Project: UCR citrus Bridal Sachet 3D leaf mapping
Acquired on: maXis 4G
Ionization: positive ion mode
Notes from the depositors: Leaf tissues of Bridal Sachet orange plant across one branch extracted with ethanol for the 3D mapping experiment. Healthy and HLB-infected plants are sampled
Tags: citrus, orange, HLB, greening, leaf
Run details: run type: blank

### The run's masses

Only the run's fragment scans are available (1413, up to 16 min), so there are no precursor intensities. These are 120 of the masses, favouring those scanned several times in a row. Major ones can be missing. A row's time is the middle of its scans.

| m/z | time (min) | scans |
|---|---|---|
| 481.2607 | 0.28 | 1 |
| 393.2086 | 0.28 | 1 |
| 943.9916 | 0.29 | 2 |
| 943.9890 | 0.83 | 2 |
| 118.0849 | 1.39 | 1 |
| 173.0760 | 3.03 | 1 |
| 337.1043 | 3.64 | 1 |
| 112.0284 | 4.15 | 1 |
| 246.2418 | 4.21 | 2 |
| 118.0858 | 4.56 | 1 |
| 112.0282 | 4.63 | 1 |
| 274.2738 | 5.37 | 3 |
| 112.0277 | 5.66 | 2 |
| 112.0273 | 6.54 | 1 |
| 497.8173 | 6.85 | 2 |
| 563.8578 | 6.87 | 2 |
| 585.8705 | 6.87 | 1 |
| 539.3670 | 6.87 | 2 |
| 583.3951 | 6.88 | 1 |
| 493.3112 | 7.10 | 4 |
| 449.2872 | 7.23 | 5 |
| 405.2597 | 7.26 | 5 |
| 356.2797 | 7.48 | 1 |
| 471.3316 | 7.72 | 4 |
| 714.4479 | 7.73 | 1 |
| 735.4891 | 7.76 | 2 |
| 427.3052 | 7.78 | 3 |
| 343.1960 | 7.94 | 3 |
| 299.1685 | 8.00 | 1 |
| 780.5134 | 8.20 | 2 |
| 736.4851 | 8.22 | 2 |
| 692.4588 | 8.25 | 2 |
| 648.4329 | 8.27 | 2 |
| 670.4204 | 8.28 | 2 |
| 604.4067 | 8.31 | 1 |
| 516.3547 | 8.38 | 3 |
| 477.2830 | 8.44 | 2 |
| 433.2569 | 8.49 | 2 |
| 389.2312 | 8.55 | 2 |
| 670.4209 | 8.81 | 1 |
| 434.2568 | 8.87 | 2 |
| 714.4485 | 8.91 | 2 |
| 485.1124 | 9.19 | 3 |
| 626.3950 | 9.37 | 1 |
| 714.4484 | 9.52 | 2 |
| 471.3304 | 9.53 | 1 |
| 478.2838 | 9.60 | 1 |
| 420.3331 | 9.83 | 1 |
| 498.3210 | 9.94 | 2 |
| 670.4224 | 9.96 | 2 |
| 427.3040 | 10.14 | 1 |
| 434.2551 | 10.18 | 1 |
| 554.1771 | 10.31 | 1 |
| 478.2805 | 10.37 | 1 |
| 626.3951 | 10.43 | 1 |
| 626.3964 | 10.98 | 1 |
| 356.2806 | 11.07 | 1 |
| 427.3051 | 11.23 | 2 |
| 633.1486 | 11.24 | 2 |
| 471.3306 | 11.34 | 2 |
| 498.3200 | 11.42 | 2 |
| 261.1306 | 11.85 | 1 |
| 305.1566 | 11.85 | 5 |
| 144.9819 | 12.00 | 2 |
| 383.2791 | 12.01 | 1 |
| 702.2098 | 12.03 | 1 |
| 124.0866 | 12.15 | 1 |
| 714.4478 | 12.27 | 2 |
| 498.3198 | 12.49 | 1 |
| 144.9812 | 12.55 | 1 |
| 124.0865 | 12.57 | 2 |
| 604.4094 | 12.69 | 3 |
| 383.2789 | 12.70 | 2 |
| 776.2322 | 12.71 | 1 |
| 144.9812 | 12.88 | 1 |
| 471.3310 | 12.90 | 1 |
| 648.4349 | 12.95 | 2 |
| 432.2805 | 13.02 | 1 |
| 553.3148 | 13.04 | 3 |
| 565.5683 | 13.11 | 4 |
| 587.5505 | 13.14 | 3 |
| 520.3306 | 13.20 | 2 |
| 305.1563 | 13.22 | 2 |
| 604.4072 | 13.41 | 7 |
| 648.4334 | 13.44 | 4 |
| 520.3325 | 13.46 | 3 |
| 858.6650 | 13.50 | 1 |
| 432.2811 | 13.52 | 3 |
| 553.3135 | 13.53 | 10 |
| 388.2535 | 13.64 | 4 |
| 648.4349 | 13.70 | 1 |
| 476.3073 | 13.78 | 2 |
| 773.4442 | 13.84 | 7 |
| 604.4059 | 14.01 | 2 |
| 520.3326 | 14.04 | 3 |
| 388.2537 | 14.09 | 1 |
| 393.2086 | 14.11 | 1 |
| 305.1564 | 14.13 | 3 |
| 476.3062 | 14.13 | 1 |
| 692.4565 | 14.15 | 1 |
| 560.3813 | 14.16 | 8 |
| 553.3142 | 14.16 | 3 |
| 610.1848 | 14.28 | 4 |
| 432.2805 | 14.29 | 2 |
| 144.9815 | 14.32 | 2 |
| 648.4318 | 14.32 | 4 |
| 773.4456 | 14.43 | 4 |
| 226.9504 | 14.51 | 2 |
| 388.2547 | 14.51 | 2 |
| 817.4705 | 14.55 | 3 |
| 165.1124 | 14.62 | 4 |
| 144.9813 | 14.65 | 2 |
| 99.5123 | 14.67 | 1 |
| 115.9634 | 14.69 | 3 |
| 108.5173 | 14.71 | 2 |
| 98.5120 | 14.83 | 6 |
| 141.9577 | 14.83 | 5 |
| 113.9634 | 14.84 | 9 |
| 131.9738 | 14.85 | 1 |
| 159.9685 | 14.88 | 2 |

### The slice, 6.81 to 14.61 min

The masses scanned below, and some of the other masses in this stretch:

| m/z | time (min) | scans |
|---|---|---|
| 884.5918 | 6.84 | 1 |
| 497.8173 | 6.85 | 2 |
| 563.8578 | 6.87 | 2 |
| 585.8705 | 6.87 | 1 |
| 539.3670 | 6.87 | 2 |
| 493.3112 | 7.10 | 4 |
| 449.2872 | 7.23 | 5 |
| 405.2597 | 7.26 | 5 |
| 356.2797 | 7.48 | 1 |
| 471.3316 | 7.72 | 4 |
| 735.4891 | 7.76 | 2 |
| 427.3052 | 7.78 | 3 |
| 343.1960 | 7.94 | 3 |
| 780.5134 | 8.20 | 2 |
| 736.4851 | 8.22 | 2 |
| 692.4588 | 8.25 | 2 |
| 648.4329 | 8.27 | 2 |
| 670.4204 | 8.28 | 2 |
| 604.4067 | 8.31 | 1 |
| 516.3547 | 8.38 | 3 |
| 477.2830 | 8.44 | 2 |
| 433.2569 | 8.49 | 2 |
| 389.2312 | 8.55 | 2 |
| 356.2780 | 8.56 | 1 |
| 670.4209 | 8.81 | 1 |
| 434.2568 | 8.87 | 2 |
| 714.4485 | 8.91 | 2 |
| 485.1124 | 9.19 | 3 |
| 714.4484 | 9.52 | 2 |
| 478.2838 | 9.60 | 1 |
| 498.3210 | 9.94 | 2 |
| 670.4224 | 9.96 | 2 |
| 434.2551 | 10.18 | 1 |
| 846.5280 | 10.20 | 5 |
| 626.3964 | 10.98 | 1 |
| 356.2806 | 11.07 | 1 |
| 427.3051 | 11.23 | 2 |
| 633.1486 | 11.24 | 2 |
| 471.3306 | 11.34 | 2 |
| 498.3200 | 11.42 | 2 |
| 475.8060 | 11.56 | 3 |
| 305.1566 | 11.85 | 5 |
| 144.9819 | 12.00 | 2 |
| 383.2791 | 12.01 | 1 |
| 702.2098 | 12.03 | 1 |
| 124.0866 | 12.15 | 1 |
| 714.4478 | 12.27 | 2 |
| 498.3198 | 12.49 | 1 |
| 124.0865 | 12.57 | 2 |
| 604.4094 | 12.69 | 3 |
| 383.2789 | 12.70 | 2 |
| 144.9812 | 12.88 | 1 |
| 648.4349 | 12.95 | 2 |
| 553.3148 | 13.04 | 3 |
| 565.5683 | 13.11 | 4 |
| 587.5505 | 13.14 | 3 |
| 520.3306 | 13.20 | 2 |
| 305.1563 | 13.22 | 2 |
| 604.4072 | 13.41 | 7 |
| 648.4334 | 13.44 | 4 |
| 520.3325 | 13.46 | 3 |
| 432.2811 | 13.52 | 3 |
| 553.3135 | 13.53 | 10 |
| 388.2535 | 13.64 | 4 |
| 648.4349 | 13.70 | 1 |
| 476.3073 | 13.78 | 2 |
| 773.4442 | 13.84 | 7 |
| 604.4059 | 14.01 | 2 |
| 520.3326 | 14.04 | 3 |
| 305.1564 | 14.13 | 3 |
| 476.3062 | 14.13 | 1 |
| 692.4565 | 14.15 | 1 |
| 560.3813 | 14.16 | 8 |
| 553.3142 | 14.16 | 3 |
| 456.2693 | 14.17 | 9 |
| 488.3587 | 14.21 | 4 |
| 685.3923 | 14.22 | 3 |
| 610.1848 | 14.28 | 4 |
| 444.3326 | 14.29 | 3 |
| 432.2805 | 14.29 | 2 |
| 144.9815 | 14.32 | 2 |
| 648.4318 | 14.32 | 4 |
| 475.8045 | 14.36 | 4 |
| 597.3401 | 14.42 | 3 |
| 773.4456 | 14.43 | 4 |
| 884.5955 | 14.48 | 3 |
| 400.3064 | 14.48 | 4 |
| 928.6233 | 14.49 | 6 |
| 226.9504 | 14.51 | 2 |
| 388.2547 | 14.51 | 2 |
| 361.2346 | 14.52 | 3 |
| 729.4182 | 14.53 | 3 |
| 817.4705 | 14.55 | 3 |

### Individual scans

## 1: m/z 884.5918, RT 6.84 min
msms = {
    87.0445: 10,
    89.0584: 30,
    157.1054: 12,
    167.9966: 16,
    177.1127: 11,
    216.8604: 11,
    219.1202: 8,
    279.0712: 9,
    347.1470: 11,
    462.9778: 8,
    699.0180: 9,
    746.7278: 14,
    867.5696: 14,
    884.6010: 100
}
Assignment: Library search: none. Formula: undetermined. Fragments with one fitting formula: 89.0584 C4H9O2+, 87.0445 C4H7O2+.

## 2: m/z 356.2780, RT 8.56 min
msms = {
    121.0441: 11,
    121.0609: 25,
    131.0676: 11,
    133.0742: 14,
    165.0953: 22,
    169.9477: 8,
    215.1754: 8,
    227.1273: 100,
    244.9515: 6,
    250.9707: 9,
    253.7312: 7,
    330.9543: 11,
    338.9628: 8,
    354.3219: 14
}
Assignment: Tentative composition C20H38NO4+.
Assigned peaks: 227.1273 C12H19O4+ (loss of C8H19N)

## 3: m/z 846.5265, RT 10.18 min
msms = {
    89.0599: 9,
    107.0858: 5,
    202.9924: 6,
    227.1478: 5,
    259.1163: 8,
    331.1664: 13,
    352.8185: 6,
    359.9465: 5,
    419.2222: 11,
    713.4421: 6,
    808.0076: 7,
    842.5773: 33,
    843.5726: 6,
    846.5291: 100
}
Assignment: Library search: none. Formula: undetermined. Fragments with one fitting formula: 107.0858 C8H11+, 89.0599 C4H9O2+.

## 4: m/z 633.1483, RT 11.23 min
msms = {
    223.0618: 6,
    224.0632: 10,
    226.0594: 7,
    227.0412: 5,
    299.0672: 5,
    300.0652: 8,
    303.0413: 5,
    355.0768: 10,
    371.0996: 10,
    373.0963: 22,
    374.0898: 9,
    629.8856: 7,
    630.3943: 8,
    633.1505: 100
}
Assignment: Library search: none. Formula: undetermined.

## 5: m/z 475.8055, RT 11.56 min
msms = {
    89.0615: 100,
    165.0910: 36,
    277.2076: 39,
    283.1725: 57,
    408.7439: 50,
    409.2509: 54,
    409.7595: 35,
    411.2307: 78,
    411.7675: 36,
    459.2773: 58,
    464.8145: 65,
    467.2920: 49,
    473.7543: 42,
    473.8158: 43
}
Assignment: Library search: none. Formula: undetermined.

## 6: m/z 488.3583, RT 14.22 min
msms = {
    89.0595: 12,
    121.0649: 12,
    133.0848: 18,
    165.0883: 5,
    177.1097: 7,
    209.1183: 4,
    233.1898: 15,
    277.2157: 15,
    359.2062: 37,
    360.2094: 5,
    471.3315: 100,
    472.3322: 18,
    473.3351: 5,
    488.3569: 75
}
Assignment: [M+NH4]+ of C26H46O7, probably CC(C)(C)CC(C)(C)c1ccc(OCCOCCOCCOCCOCCOCCO)cc1. Class: Benzene and substituted derivatives.
Assigned peaks: 488.3569 precursor; 471.3315 C26H47O7+ (loss of NH3); 359.2062 C18H31O7+ (loss of C8H19N); 121.0649 C8H9O+
Possible structures for C26H46O7 [M+NH4]+ (probability): CC(C)(C)CC(C)(C)c1ccc(OCCOCCOCCOCCOCCOCCO)cc1, p=0.77; something else, p=0.23

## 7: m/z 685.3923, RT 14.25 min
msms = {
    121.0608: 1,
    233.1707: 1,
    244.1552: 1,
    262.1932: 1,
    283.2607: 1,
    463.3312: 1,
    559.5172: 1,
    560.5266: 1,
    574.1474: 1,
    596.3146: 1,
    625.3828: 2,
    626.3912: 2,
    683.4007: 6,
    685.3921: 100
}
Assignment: Composition C34H62KO11+; not identified further. Another ion of the same compound would help confirm this.

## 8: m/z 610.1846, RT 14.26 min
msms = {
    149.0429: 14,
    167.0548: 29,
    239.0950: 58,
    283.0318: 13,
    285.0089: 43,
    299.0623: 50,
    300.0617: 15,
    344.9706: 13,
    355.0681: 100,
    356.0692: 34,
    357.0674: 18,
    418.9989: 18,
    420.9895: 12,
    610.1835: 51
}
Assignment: Likely siloxane background ion. This scan alone may not settle the call.

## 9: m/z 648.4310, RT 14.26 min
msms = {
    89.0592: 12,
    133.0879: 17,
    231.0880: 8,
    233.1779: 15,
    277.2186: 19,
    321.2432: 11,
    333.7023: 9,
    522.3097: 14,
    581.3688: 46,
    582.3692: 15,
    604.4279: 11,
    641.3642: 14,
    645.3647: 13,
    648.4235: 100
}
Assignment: Tentative composition C33H62NO11+. The call may need more than this one scan.

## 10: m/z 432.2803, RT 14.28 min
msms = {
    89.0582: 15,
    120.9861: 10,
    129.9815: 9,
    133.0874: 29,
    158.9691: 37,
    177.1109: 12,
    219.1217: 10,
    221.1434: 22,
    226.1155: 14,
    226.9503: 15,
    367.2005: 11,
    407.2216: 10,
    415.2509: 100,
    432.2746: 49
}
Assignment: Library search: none. Formula: undetermined. Mass differences fit NH3 to 415.2509. Fragments with one fitting formula: 89.0582 C4H9O2+.

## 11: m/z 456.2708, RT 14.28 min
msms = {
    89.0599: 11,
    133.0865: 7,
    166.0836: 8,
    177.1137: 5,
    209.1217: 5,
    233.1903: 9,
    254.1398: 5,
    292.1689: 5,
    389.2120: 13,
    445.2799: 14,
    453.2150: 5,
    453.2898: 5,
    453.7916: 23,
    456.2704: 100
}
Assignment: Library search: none. Formula: undetermined. Fragments with one fitting formula: 89.0599 C4H9O2+.

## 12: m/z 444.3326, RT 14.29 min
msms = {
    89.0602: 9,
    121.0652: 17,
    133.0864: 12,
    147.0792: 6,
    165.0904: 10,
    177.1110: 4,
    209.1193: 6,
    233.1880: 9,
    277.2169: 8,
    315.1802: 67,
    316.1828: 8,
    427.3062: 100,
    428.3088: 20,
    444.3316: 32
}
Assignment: [M+NH4]+ of C24H42O6, probably CC(C)(C)CC(C)(C)c1ccc(OCCOCCOCCOCCOCCO)cc1. Class: Benzene and substituted derivatives.
Assigned peaks: 444.3316 precursor; 427.3062 C24H43O6+ (loss of NH3); 315.1802 C16H27O6+ (loss of C8H19N); 147.0792 C10H11O+; 121.0652 C8H9O+
Possible structures for C24H42O6 [M+NH4]+ (probability): CC(C)(C)CC(C)(C)c1ccc(OCCOCCOCCOCCOCCO)cc1, p=0.75; CCCCCC(C)(C)c1ccc(OCCOCCOCCOCCOCCO)cc1, p=0.05; something else, p=0.20

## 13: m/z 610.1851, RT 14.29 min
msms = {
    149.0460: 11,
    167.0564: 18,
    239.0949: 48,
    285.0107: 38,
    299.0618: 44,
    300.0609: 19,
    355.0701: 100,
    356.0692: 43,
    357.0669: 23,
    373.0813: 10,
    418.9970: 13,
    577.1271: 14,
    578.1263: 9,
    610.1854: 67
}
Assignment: Likely siloxane background ion.

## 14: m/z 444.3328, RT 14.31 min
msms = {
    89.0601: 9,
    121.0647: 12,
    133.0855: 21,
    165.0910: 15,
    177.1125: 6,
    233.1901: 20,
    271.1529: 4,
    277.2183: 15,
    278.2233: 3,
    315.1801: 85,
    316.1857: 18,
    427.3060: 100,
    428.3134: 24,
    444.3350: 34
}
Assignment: [M+NH4]+ of C24H42O6, probably CC(C)(C)CC(C)(C)c1ccc(OCCOCCOCCOCCOCCO)cc1. Class: Benzene and substituted derivatives.
Assigned peaks: 444.3350 precursor; 427.3060 C24H43O6+ (loss of NH3); 315.1801 C16H27O6+ (loss of C8H19N); 121.0647 C8H9O+
Possible structures for C24H42O6 [M+NH4]+ (probability): CC(C)(C)CC(C)(C)c1ccc(OCCOCCOCCOCCOCCO)cc1, p=0.75; CCCCCC(C)(C)c1ccc(OCCOCCOCCOCCOCCO)cc1, p=0.05; something else, p=0.20

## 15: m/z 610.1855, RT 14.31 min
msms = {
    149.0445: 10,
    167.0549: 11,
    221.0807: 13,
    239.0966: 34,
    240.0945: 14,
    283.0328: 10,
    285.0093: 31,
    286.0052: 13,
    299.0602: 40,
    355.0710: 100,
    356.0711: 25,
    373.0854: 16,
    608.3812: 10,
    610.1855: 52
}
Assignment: Likely siloxane background ion. This scan alone may not settle the call.

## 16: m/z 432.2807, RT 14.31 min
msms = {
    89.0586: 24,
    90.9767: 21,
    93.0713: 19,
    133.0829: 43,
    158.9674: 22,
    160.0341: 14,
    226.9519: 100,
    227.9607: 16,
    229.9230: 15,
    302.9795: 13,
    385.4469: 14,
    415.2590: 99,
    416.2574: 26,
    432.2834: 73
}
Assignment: Tentative composition C18H42NO10+. The call may need more than this one scan. Some main peaks are unassigned, so the spectrum may be mixed.

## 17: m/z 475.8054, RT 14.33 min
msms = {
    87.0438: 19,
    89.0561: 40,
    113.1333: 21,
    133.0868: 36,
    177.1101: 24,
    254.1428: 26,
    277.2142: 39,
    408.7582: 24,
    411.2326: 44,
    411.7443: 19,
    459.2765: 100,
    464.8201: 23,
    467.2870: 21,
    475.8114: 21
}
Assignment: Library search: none. Formula: undetermined. Fragments with one fitting formula: 113.1333 C8H17+, 87.0438 C4H7O2+.

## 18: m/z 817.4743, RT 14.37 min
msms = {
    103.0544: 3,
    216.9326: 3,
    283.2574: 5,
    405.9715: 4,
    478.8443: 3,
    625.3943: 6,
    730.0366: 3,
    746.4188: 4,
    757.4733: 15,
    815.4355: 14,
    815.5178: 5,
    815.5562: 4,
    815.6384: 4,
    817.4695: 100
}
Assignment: Tentative composition C40H74KO14+. Another ion of the same compound would help confirm this.

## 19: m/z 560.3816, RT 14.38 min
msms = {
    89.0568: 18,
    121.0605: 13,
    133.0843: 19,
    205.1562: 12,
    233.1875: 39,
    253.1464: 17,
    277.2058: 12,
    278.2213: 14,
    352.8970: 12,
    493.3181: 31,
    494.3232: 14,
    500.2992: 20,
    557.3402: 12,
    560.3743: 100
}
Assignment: Tentative composition C29H54NO9+. The call may need more than this one scan.

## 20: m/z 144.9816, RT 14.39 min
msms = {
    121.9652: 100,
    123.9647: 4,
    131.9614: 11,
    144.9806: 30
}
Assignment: Likely inorganic or metal-containing ion.

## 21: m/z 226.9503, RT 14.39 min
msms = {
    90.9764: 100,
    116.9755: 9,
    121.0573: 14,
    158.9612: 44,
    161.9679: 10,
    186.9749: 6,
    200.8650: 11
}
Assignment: Likely salt cluster ion. This scan alone may not settle the call.

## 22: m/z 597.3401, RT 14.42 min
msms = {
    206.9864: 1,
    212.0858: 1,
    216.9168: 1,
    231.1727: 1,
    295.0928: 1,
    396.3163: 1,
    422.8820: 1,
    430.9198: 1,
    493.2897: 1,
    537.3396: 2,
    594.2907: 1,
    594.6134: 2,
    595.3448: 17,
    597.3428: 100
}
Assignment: Composition C30H54KO9+; not identified further. Another ion of the same compound would help confirm this.

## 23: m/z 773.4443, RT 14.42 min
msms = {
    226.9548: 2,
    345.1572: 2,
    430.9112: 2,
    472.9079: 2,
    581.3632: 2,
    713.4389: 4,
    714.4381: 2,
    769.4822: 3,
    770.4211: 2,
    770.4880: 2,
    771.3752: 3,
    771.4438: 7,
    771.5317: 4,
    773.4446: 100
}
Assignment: Tentative composition C41H66NaO12+.

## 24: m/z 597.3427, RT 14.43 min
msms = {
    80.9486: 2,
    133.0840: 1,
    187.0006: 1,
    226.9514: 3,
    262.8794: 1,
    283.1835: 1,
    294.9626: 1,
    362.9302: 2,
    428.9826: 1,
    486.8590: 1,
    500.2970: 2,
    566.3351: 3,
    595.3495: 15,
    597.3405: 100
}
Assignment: Composition C30H54KO9+; not identified further. Another ion of the same compound would help confirm this.

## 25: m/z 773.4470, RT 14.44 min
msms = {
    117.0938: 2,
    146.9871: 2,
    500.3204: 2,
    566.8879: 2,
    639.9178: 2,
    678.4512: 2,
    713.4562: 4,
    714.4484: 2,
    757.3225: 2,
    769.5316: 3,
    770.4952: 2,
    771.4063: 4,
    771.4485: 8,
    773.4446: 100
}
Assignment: Tentative composition C41H66NaO12+. This scan alone may not settle the call.

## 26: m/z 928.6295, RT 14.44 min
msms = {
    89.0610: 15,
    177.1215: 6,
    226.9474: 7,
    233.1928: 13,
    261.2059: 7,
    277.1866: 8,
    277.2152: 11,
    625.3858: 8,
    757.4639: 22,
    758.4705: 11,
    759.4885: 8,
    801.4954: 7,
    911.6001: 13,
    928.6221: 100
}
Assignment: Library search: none. Formula: undetermined. Mass differences fit NH3 to 911.6001.

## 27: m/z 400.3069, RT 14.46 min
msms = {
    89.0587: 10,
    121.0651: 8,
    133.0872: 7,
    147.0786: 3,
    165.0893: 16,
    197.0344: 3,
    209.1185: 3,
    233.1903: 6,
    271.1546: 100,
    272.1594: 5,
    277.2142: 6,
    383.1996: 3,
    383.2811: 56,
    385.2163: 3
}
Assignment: [M+NH4]+ of C22H38O5; best candidate, uncertain: Triton X-45(n=4), CC(C)(C)CC(C)(C)c1ccc(OCCOCCOCCOCCO)cc1. Class: Benzene and substituted derivatives.
Assigned peaks: 383.2811 C22H39O5+ (loss of NH3); 271.1546 C14H23O5+ (loss of C8H19N); 121.0651 C8H9O+
Possible structures for C22H38O5 [M+NH4]+ (probability): Triton X-45(n=4), CC(C)(C)CC(C)(C)c1ccc(OCCOCCOCCOCCO)cc1, p=0.68; CCCCCC(C)(C)c1ccc(OCCOCCOCCOCCO)cc1, p=0.03; something else, p=0.29

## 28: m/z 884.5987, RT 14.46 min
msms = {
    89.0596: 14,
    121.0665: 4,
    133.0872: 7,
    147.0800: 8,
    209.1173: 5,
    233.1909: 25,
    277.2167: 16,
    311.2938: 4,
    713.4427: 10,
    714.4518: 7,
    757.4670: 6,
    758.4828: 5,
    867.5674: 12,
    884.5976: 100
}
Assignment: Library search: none. Formula: undetermined. Mass differences fit NH3 to 867.5674. Fragments with one fitting formula: 89.0596 C4H9O2+.

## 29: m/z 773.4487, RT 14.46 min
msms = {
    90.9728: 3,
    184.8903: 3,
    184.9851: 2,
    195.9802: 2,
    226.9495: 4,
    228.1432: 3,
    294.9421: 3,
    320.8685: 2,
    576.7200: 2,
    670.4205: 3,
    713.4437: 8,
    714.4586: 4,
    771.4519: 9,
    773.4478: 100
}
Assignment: Tentative composition C41H66NaO12+. This scan alone may not settle the call.

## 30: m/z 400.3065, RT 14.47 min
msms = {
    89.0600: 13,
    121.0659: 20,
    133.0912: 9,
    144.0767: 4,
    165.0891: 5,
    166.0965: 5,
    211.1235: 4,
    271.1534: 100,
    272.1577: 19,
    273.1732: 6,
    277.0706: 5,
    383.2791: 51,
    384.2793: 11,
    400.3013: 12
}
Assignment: [M+NH4]+ of C22H38O5; best candidate, uncertain: Triton X-45(n=4), CC(C)(C)CC(C)(C)c1ccc(OCCOCCOCCOCCO)cc1. Class: Benzene and substituted derivatives.
Assigned peaks: 400.3013 precursor; 383.2791 C22H39O5+ (loss of NH3); 271.1534 C14H23O5+ (loss of C8H19N); 121.0659 C8H9O+
Possible structures for C22H38O5 [M+NH4]+ (probability): Triton X-45(n=4), CC(C)(C)CC(C)(C)c1ccc(OCCOCCOCCOCCO)cc1, p=0.65; CCCCCC(C)(C)c1ccc(OCCOCCOCCOCCO)cc1, p=0.03; something else, p=0.32

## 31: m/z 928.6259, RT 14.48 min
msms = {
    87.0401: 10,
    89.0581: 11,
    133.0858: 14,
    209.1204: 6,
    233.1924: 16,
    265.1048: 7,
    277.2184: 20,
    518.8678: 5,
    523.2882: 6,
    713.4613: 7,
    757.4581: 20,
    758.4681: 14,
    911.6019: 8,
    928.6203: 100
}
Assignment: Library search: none. Formula: undetermined. Mass differences fit NH3 to 911.6019. Fragments with one fitting formula: 89.0581 C4H9O2+.

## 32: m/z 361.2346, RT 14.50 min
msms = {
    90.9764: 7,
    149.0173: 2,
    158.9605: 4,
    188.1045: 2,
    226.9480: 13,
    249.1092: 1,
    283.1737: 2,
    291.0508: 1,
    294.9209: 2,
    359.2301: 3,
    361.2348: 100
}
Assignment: Tentative composition C20H34NaO4+. This scan alone may not settle the call.

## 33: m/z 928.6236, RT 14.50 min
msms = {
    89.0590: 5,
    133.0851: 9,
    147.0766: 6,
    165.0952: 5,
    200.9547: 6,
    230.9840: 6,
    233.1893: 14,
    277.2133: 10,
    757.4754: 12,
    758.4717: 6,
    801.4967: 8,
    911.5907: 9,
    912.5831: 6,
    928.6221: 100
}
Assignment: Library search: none. Formula: undetermined. Mass differences fit NH3 to 911.5907. Fragments with one fitting formula: 89.0590 C4H9O2+.

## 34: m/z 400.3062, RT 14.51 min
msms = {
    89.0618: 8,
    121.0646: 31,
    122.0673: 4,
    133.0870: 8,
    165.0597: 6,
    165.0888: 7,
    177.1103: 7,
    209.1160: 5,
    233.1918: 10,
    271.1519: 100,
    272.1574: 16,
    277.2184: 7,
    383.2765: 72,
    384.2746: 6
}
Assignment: [M+NH4]+ of C22H38O5; best candidate, uncertain: Triton X-45(n=4), CC(C)(C)CC(C)(C)c1ccc(OCCOCCOCCOCCO)cc1. Class: Benzene and substituted derivatives.
Assigned peaks: 384.2746 C21H38NO5+ (loss of CH4); 383.2765 C22H39O5+ (loss of NH3); 271.1519 C14H23O5+ (loss of C8H19N); 209.1160 C12H17O3+; 121.0646 C8H9O+
Possible structures for C22H38O5 [M+NH4]+ (probability): Triton X-45(n=4), CC(C)(C)CC(C)(C)c1ccc(OCCOCCOCCOCCO)cc1, p=0.67; CCCCCC(C)(C)c1ccc(OCCOCCOCCOCCO)cc1, p=0.03; something else, p=0.30

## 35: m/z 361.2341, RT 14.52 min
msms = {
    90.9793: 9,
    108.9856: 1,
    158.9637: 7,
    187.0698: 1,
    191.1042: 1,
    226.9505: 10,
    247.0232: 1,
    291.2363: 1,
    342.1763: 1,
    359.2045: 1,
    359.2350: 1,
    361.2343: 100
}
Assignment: Tentative composition C20H34NaO4+. This scan alone may not settle the call.

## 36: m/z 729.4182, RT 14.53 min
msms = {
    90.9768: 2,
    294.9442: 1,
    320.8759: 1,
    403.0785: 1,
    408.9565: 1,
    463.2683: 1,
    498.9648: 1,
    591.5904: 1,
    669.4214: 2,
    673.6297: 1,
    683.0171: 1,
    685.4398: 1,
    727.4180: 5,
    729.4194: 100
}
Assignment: Tentative composition C39H62NaO11+. This scan alone may not settle the call.

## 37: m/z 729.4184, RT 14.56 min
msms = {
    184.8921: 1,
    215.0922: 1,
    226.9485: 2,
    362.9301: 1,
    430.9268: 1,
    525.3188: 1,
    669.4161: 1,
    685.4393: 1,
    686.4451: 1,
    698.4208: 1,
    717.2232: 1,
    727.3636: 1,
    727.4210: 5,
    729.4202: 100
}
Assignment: Tentative composition C39H62NaO11+. This scan alone may not settle the call.

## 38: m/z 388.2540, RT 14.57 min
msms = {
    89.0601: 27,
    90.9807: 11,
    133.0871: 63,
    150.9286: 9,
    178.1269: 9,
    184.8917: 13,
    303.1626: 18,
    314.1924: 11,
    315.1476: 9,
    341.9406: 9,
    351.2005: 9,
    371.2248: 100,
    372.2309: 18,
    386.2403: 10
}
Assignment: Composition C16H38NO9+; not identified further. Class: Organooxygen compounds. This scan alone may not settle the call.
Assigned peaks: 371.2248 C16H35O9+ (loss of NH3); 89.0601 C4H9O2+

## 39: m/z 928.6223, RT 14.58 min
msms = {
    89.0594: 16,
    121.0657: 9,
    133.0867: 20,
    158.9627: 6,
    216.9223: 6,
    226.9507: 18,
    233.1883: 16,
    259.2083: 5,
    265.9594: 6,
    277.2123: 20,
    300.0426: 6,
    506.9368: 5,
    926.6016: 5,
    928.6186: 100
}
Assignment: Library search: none. Formula: undetermined. Fragments with one fitting formula: 89.0594 C4H9O2+.

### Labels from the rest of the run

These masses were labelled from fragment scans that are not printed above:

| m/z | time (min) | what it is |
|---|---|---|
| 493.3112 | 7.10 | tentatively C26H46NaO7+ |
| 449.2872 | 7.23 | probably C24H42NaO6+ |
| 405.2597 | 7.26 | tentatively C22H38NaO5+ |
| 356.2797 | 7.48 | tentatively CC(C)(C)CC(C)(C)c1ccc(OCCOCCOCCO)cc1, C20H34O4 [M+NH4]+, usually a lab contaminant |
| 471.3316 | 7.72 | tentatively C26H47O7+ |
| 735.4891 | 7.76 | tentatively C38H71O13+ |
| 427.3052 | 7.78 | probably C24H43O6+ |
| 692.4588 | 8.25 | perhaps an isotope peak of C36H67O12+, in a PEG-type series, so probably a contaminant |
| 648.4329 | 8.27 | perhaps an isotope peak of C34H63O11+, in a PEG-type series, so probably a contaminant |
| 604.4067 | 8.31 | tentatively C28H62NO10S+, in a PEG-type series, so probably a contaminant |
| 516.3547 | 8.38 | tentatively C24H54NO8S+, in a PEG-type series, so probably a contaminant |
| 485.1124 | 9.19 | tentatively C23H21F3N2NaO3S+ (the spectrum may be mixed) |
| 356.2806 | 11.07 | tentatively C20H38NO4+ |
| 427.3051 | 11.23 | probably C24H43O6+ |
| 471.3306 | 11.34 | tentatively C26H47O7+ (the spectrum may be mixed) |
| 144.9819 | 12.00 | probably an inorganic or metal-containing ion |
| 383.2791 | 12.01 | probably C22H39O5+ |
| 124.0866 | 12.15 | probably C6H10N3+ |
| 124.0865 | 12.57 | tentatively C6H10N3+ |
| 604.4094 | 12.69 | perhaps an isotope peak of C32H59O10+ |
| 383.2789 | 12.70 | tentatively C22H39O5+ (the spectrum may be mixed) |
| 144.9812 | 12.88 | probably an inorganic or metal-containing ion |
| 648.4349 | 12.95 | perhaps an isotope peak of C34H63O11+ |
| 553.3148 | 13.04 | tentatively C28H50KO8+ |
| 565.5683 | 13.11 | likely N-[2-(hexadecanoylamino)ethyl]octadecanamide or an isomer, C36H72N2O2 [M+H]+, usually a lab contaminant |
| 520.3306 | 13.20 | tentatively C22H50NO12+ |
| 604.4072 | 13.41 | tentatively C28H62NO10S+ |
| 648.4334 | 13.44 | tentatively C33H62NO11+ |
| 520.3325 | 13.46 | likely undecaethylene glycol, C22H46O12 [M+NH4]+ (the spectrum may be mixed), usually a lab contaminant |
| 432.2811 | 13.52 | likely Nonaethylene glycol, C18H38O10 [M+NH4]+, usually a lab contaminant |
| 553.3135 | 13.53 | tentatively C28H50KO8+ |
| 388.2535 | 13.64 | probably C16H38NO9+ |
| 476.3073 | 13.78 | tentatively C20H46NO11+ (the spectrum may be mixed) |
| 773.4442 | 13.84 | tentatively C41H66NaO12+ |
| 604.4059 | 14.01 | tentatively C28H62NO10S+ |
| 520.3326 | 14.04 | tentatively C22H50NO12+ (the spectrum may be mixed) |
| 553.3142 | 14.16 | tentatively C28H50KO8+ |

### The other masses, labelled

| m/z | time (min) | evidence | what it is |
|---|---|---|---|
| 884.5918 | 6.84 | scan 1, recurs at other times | unknown (perhaps background, or a peak's tail) |
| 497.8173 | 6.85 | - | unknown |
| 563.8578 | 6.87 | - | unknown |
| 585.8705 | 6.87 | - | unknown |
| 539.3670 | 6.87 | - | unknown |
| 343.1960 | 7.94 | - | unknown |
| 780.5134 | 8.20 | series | likely an ethoxylated polymer, one of a series with steps of C2H4O |
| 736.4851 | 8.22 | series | likely an ethoxylated polymer, one of a series with steps of C2H4O |
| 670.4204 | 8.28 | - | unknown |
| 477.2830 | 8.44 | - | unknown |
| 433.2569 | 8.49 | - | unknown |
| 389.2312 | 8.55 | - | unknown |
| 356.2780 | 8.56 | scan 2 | tentatively C20H38NO4+ |
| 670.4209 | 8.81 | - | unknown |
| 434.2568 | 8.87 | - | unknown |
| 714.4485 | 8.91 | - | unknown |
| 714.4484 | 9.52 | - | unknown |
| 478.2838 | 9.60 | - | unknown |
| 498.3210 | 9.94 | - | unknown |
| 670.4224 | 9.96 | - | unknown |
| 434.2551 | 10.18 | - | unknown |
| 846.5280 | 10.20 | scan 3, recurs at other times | unknown (perhaps background, or a peak's tail) |
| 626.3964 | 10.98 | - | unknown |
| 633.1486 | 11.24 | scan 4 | unknown |
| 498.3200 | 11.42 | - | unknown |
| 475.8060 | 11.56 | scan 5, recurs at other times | unknown (perhaps background, or a peak's tail) |
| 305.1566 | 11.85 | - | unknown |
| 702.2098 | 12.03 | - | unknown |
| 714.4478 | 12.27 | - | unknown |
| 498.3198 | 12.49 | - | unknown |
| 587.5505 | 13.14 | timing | probably [M+Na]+ of the molecule that gives 565.5683 (likely N-[2-(hexadecanoylamino)ethyl]octadecanamide or an isomer), usually a lab contaminant |
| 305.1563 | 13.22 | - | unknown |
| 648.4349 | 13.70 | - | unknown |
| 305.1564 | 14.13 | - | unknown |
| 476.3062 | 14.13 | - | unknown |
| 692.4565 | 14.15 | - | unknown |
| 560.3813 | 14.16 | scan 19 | tentatively C29H54NO9+ |
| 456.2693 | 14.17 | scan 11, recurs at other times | unknown (perhaps background, or a peak's tail) |
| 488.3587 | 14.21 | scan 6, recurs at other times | likely CC(C)(C)CC(C)(C)c1ccc(OCCOCCOCCOCCOCCOCCO)cc1, C26H46O7 [M+NH4]+, usually a lab contaminant (perhaps background, or a peak's tail) |
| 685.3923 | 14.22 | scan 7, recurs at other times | probably C34H62KO11+ (perhaps background, or a peak's tail) |
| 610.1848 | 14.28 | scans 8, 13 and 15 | probably a siloxane background ion |
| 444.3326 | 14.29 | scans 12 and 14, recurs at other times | likely CC(C)(C)CC(C)(C)c1ccc(OCCOCCOCCOCCOCCO)cc1, C24H42O6 [M+NH4]+, usually a lab contaminant (perhaps background, or a peak's tail) |
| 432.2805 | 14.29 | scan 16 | tentatively C18H42NO10+ (the spectrum may be mixed) |
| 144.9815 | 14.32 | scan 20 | probably an inorganic or metal-containing ion |
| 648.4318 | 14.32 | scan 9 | tentatively C33H62NO11+ |
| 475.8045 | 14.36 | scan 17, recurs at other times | unknown (perhaps background, or a peak's tail) |
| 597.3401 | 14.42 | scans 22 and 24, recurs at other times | probably C30H54KO9+ (perhaps background, or a peak's tail) |
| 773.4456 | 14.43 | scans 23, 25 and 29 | tentatively C41H66NaO12+ |
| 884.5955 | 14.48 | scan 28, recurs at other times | unknown (perhaps background, or a peak's tail) |
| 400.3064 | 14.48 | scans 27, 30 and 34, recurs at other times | tentatively Triton X-45(n=4), C22H38O5 [M+NH4]+, usually a lab contaminant (perhaps background, or a peak's tail) |
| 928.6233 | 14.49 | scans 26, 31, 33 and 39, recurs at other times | unknown (perhaps background, or a peak's tail) |
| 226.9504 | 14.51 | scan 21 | probably a salt cluster ion |
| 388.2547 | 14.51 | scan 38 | probably C16H38NO9+ |
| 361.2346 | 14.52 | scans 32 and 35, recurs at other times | tentatively C20H34NaO4+ (perhaps background, or a peak's tail) |
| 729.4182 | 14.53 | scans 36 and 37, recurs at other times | tentatively C39H62NaO11+ (perhaps background, or a peak's tail) |
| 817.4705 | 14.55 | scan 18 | tentatively C40H74KO14+ |

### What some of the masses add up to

- At 13.11 min, 2 masses probably come from one molecule, likely N-[2-(hexadecanoylamino)ethyl]octadecanamide or an isomer (C36H72N2O2), usually a lab contaminant: 565.5683 [M+H]+ and 587.5505 [M+Na]+.